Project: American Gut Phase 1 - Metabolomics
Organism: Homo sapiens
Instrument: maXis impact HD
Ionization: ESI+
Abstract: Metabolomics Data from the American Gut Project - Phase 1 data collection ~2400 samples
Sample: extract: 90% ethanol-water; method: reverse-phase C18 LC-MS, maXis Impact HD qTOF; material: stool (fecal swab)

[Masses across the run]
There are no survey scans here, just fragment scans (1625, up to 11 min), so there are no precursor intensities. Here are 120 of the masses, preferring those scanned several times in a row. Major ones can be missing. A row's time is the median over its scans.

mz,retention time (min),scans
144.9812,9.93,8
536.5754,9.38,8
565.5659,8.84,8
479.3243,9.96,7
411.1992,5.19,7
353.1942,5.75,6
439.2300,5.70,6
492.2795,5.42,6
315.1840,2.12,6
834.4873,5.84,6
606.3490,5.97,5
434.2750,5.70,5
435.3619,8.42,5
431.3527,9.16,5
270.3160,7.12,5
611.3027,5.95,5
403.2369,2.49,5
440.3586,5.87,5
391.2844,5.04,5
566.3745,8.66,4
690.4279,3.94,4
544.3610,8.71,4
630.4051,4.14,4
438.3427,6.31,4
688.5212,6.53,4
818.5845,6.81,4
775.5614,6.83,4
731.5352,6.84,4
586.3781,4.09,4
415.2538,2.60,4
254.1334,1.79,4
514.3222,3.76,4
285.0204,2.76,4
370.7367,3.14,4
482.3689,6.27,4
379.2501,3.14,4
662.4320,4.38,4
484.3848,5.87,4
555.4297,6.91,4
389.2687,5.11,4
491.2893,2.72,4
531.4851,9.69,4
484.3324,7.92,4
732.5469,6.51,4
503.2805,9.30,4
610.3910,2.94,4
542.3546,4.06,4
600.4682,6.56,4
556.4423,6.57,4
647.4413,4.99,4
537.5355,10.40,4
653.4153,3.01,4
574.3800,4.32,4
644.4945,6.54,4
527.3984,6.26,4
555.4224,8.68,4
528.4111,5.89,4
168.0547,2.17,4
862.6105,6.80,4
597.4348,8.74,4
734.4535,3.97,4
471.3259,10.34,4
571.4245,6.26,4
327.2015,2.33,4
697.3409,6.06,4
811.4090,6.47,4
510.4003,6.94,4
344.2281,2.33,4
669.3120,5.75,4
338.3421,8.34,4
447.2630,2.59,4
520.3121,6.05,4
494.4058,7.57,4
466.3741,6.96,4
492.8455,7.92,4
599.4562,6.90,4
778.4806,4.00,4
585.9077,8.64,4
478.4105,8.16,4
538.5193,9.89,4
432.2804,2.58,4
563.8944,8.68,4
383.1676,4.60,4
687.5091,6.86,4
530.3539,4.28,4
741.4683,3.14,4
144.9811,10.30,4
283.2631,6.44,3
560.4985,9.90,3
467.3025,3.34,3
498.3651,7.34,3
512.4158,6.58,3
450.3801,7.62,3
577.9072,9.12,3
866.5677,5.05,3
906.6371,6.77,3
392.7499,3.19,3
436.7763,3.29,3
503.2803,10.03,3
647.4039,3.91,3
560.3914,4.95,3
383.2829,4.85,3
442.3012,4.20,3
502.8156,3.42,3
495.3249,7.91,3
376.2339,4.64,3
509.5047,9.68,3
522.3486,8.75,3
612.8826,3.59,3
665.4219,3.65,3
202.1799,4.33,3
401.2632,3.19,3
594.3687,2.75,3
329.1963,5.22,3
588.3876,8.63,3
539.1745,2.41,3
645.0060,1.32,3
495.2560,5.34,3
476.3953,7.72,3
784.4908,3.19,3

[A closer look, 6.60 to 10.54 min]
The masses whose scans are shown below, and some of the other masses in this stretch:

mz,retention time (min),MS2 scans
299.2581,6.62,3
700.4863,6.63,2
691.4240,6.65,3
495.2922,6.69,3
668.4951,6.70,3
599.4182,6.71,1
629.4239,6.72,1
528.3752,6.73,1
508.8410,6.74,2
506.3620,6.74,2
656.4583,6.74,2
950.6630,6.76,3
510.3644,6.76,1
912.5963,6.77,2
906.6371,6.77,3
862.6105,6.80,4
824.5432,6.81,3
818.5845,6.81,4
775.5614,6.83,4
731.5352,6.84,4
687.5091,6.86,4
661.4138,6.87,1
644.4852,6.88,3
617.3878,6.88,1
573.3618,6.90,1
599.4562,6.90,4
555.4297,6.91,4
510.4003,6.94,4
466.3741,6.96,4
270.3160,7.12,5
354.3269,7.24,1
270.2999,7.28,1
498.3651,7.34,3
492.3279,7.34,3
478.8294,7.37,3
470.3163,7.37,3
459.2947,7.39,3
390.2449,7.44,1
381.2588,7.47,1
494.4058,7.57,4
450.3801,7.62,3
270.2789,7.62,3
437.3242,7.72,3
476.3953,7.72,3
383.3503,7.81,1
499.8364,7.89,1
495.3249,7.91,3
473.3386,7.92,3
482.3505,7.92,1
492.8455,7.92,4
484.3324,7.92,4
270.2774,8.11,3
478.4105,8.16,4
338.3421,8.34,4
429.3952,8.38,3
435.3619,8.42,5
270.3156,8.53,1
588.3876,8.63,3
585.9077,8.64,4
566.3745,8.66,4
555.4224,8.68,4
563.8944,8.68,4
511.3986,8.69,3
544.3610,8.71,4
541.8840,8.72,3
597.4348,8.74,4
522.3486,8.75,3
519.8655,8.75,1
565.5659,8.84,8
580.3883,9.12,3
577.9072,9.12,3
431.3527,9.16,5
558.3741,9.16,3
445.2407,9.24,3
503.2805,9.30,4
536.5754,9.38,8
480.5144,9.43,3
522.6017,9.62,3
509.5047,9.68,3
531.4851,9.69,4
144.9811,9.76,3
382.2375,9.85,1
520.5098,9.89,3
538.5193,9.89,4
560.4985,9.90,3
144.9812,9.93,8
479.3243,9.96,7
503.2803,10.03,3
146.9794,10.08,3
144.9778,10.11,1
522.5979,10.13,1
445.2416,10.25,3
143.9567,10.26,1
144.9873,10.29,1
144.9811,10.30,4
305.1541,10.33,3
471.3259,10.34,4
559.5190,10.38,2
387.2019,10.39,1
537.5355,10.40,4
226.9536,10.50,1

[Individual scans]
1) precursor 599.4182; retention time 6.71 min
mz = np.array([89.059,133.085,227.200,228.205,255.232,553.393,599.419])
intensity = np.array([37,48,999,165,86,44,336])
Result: Tentative composition C33H59O9+. This scan alone may not settle the call. Estimated probability 0.74.
Annotated peaks:
  227.200 C14H27O2+
  255.232 C16H31O2+
  599.419 precursor
Possible structures for C33H60O10 [M+H-H2O]+ (probability):
  Nonoxynol-9, CCCCCCCCCc1ccc(OCCOCCOCCOCCOCCOCCOCCOCCOCCO)cc1 0.16
  other 0.84

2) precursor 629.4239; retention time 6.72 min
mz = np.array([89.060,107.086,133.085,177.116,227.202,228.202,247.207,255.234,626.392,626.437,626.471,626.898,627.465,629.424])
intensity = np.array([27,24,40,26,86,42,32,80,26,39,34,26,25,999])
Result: Tentative composition C34H61O10+. This scan alone may not settle the call.

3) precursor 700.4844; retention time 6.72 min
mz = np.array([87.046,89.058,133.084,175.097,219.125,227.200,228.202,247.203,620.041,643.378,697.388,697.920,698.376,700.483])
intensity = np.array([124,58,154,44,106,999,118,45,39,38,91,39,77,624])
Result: Tentatively CCCCCCCCCCCC(=O)OCCOCCOCCOCCOCCOCCOCCOCCOCCOCCOC(C)=O or a related isomer (C34H66O13, [M+NH4]+). This scan alone may not settle the call. Estimated probability 0.69.
Annotated peaks:
  175.097 C8H15O4+
  219.125 C13H17NO2+•
  227.200 C14H27O2+
  700.483 precursor

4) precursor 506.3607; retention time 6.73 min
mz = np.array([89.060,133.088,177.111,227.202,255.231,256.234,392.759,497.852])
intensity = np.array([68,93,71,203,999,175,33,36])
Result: Small ions: 89.060 C4H9O2+. Tentative formulas, best first: C26H53NO6P+ 0.23.

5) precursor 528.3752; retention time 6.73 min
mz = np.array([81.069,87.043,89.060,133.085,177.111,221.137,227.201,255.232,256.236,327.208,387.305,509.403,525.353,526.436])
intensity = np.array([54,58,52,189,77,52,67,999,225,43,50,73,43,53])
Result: Small ions: 89.060 C4H9O2+, 87.043 C4H7O2+, 81.069 C6H9+.

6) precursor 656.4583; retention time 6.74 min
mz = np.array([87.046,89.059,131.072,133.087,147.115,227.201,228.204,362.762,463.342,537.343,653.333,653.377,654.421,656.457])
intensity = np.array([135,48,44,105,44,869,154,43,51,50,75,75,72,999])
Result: Tentative composition C32H66NO12+. Estimated probability 0.60.
Annotated peaks:
  89.059 C4H9O2+
  227.201 C14H27O2+
  656.457 precursor

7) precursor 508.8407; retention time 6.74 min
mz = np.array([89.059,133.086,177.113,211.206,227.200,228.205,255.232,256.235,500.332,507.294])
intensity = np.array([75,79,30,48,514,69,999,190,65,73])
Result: Small ions: 89.059 C4H9O2+.

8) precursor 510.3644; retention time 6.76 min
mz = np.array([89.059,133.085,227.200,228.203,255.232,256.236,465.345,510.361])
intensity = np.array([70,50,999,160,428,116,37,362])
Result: Tentative composition C25H52NO9+. Estimated probability 0.66.
Annotated peaks:
  89.059 C4H9O2+
  227.200 C14H27O2+
  255.232 C16H31O2+
  510.361 precursor
Possible structures for C25H48O9 [M+NH4]+ (probability):
  CCCCCCCCCCCC(=O)OCCOCCOCCOCCOCCOCC(=O)OC 0.42
  CCCCCCCCCCCC(=O)OCCOCCOCCOCCOCCOCCC(=O)O 0.12
  other 0.46

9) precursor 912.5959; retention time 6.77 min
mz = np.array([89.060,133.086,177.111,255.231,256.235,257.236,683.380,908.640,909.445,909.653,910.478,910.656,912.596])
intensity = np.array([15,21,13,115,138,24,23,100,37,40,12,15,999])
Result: Small ions: 89.060 C4H9O2+.

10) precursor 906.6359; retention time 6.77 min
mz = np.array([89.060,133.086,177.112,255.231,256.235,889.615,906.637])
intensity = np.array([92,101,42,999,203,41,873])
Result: [M+NH4]+ of C44H88O17; probably CCCCCCCCCCCCCC(=O)OCCOCCOCCOCCOCCOCCOCCOCCOCCOCCOCCOCCOCCOCCOCCO or a near isomer. Estimated probability 0.78. Likely class: Fatty Acyls.
Annotated peaks:
  89.060 C4H9O2+
  255.231 C16H31O2+
  906.637 precursor

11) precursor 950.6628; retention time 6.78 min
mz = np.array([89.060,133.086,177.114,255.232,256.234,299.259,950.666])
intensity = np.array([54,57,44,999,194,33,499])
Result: [M+NH4]+ of C46H92O18; probably CCCCCCCCCCCCCC(=O)OCCOCCOCCOCCOCCOCCOCCOCCOCCOCCOCCOCCOCCOCCOCCOCCO or a near isomer. Estimated probability 0.73. Likely class: Fatty Acyls.
Annotated peaks:
  89.060 C4H9O2+
  255.232 C16H31O2+
  950.666 precursor

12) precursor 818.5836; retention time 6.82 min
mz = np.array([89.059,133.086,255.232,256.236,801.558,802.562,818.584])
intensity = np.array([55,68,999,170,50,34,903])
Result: [M+NH4]+ of C40H80O15; probably CCCCCCCCCCCCCC(=O)OCCOCCOCCOCCOCCOCCOCCOCCOCCOCCOCCOCCOCCO or a near isomer. Estimated probability 0.78. Likely class: Fatty Acyls.
Annotated peaks:
  89.059 C4H9O2+
  255.232 C16H31O2+
  801.558 C40H81O15+ (NH3 lost)
  818.584 precursor

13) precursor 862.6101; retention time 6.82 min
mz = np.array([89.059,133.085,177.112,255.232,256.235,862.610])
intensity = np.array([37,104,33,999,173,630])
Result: [M+NH4]+ of C42H84O16; probably CCCCCCCCCCCCCC(=O)OCCOCCOCCOCCOCCOCCOCCOCCOCCOCCOCCOCCOCCOCCO or a near isomer. Estimated probability 0.78. Likely class: Fatty Acyls.
Annotated peaks:
  255.232 C16H31O2+
  862.610 precursor

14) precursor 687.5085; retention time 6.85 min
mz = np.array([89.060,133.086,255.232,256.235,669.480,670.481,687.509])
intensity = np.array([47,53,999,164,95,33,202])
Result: Tentative composition C35H73O12+. The selected precursor is its M+2 isotope peak. Estimated probability 0.73.

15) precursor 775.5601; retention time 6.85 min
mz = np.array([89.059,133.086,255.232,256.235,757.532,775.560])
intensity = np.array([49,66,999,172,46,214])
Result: Tentative composition C39H81O14+. The selected precursor is its M+2 isotope peak. Estimated probability 0.64.

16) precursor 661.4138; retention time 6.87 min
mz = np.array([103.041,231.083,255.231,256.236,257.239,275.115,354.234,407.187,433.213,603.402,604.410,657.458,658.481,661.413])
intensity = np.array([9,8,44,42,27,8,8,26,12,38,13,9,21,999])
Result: Composition C32H62NaO12+; not identified further. This scan alone may not settle the call.

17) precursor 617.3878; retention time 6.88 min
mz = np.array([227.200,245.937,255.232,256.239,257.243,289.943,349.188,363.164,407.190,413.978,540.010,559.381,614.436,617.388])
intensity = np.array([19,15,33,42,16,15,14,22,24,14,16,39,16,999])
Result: Tentative composition C30H58NaO11+. This scan alone may not settle the call.

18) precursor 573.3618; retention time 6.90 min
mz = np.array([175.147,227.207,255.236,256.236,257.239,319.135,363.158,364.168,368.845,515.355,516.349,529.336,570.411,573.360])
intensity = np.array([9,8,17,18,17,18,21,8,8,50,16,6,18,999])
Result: Composition C28H54NaO10+; not identified further. This scan alone may not settle the call.

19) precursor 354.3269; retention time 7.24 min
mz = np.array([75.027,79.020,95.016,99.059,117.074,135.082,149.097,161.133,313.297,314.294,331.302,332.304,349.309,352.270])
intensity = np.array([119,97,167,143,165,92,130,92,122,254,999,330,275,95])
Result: No annotation.

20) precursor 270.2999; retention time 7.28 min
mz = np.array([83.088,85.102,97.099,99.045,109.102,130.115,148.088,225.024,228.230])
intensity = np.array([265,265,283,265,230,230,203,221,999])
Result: Unknown.

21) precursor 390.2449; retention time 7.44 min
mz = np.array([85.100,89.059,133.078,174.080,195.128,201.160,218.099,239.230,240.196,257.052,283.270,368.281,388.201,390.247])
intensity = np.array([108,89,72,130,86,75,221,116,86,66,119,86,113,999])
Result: Tentatively Dalcetrapib, CCC(CC)CC1(C(=O)Nc2ccccc2SC(=O)C(C)C)CCCCC1 or a related isomer (C23H35NO2S, [M+H]+).

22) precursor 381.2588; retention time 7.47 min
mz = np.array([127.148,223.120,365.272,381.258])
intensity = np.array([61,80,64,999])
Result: Tentative composition C20H38NaO5+. This ion alone may not settle the call.

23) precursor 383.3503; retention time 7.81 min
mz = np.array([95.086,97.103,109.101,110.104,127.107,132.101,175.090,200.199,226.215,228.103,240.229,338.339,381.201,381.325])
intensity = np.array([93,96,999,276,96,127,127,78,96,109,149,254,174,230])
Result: Composition C24H47O3+; not identified further. This scan alone may not settle the call.

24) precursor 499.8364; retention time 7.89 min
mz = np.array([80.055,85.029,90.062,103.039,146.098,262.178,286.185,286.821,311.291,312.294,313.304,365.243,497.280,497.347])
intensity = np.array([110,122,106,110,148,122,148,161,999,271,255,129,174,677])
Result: Small ions: 103.039 C4H7O3+, 85.029 C4H5O2+.

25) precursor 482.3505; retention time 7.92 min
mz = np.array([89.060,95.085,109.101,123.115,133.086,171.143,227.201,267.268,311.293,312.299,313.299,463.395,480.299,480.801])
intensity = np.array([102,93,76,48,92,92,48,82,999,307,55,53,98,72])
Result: Small ions: 109.101 C8H13+, 95.085 C7H11+, 89.060 C4H9O2+.

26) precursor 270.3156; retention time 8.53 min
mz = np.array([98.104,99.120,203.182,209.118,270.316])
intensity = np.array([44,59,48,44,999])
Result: Composition C18H40N+; not identified further.

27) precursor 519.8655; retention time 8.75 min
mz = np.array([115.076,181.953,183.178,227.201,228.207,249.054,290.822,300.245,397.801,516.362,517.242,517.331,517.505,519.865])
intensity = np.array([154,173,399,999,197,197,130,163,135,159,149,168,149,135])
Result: Small ions: 115.076 C6H11O2+.

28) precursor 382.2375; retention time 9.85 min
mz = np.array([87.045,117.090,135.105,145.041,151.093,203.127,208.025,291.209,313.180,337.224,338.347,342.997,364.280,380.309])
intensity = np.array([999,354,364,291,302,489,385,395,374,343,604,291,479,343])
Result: Tentative composition C24H32NO3+.

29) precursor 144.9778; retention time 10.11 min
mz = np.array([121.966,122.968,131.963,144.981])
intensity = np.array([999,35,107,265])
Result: Likely inorganic or metal-containing ion. Estimated probability 0.80.

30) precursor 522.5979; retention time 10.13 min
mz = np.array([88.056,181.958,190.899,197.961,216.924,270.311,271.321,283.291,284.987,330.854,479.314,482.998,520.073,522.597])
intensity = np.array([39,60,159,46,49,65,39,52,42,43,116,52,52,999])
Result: Tentative composition C36H76N+.

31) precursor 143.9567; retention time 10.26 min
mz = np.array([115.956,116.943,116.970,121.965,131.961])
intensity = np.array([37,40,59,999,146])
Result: Likely inorganic or metal-containing ion. Estimated probability 0.80.

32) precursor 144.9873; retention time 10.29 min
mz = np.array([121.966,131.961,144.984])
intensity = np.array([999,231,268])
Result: Likely inorganic or metal-containing ion. This scan alone may not settle the call. Estimated probability 0.52.

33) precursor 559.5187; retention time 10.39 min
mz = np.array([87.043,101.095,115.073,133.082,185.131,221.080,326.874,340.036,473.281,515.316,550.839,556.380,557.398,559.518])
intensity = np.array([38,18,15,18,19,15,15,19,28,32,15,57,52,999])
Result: Tentative composition C34H68N2NaO2+. This ion alone may not settle the call.

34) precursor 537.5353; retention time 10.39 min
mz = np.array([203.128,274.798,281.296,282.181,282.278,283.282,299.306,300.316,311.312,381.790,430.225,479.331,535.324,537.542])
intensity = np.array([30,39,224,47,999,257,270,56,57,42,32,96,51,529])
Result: Tentative formulas, best first: C34H69N2O2+ 0.26.

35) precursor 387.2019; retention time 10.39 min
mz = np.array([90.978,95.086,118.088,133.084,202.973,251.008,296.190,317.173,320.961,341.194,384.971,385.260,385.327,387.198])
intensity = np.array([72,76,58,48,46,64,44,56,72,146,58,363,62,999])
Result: Losses from the precursor: CH2O2 to 341.194. Small ions: 95.086 C7H11+.

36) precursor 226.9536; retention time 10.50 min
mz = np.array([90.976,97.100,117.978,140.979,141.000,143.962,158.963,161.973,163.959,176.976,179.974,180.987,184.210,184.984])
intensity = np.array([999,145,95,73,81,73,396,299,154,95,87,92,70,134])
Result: Likely salt cluster ion. Estimated probability 0.80.

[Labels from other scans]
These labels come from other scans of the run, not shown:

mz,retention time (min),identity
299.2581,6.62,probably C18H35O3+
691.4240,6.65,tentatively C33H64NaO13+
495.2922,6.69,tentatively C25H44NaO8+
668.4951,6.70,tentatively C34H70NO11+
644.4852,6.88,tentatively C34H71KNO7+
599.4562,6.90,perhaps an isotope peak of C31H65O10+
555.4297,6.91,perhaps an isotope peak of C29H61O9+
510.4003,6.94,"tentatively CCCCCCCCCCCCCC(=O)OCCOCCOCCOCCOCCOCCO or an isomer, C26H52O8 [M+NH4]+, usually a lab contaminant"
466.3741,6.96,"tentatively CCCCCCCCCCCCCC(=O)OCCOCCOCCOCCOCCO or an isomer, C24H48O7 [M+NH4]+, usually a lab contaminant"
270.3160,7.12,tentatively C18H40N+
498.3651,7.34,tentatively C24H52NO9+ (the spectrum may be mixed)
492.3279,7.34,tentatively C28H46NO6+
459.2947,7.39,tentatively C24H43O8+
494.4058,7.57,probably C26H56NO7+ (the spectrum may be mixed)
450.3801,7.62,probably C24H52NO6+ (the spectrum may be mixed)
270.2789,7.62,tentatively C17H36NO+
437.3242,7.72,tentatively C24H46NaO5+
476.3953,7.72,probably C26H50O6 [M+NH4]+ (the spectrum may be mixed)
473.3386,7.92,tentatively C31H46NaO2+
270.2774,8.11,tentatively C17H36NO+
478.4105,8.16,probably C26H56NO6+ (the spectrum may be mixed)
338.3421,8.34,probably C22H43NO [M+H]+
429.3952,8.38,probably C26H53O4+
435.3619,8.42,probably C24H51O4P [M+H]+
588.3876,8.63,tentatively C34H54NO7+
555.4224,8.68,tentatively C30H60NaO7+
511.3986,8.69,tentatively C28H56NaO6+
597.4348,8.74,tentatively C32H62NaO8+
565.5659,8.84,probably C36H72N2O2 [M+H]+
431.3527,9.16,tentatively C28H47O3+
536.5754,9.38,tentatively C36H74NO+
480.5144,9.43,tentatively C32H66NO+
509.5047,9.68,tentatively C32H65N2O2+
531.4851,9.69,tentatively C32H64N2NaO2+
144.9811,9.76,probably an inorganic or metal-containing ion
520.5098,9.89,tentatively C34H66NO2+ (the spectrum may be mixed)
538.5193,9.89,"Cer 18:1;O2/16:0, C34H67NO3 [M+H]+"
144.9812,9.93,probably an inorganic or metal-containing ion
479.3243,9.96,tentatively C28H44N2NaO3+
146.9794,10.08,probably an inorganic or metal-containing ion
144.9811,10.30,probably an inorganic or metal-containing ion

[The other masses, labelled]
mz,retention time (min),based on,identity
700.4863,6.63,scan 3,"tentatively CCCCCCCCCCCC(=O)OCCOCCOCCOCCOCCOCCOCCOCCOCCOCCOC(C)=O or an isomer, C34H66O13 [M+NH4]+, usually a lab contaminant"
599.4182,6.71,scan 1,tentatively C33H59O9+
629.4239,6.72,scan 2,tentatively C34H61O10+
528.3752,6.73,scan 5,not assigned
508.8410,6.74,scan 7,not assigned
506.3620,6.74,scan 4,not assigned
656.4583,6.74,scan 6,tentatively C32H66NO12+
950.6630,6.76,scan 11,"likely CCCCCCCCCCCCCC(=O)OCCOCCOCCOCCOCCOCCOCCOCCOCCOCCOCCOCCOCCOCCOCCOCCO or an isomer, C46H92O18 [M+NH4]+, usually a lab contaminant"
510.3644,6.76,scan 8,tentatively C25H52NO9+
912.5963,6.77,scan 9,not assigned
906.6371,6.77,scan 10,"likely CCCCCCCCCCCCCC(=O)OCCOCCOCCOCCOCCOCCOCCOCCOCCOCCOCCOCCOCCOCCOCCO or an isomer, C44H88O17 [M+NH4]+, usually a lab contaminant"
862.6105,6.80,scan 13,"likely CCCCCCCCCCCCCC(=O)OCCOCCOCCOCCOCCOCCOCCOCCOCCOCCOCCOCCOCCOCCO or an isomer, C42H84O16 [M+NH4]+, usually a lab contaminant"
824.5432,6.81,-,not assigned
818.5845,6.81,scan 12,"likely CCCCCCCCCCCCCC(=O)OCCOCCOCCOCCOCCOCCOCCOCCOCCOCCOCCOCCOCCO or an isomer, C40H80O15 [M+NH4]+, usually a lab contaminant"
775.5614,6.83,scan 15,perhaps an isotope peak of C39H81O14+
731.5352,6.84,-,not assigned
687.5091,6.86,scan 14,perhaps an isotope peak of C35H73O12+
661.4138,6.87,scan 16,probably C32H62NaO12+
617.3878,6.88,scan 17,tentatively C30H58NaO11+
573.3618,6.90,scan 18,probably C28H54NaO10+
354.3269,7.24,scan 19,not assigned
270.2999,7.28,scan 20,not assigned
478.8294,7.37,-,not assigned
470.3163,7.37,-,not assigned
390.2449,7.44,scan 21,"tentatively Dalcetrapib or an isomer, C23H35NO2S [M+H]+"
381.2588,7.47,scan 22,tentatively C20H38NaO5+
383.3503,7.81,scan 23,probably C24H47O3+
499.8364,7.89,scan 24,not assigned
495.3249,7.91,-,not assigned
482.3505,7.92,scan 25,not assigned
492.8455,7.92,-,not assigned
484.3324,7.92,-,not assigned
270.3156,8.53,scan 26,probably C18H40N+
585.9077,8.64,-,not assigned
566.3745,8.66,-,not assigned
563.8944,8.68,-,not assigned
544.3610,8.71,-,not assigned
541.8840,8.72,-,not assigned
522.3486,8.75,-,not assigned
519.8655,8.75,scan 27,not assigned
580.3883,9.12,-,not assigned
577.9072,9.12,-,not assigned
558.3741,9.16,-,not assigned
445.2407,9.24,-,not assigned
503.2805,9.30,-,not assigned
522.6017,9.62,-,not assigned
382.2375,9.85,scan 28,tentatively C24H32NO3+
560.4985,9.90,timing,probably [M+Na]+ of the molecule that gives 538.5193 (Cer 18:1;O2/16:0)
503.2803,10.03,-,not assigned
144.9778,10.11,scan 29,probably an inorganic or metal-containing ion
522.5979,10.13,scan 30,tentatively C36H76N+
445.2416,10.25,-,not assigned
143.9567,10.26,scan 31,probably an inorganic or metal-containing ion
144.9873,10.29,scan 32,probably an inorganic or metal-containing ion
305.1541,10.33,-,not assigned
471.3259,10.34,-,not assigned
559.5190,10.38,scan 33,tentatively C34H68N2NaO2+
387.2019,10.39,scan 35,not assigned
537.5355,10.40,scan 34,not assigned
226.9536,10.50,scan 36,probably a salt cluster ion

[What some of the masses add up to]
- At 9.89 min, 2 masses probably come from one molecule, Cer 18:1;O2/16:0 (C34H67NO3): 538.5193 [M+H]+ and 560.4985 [M+Na]+.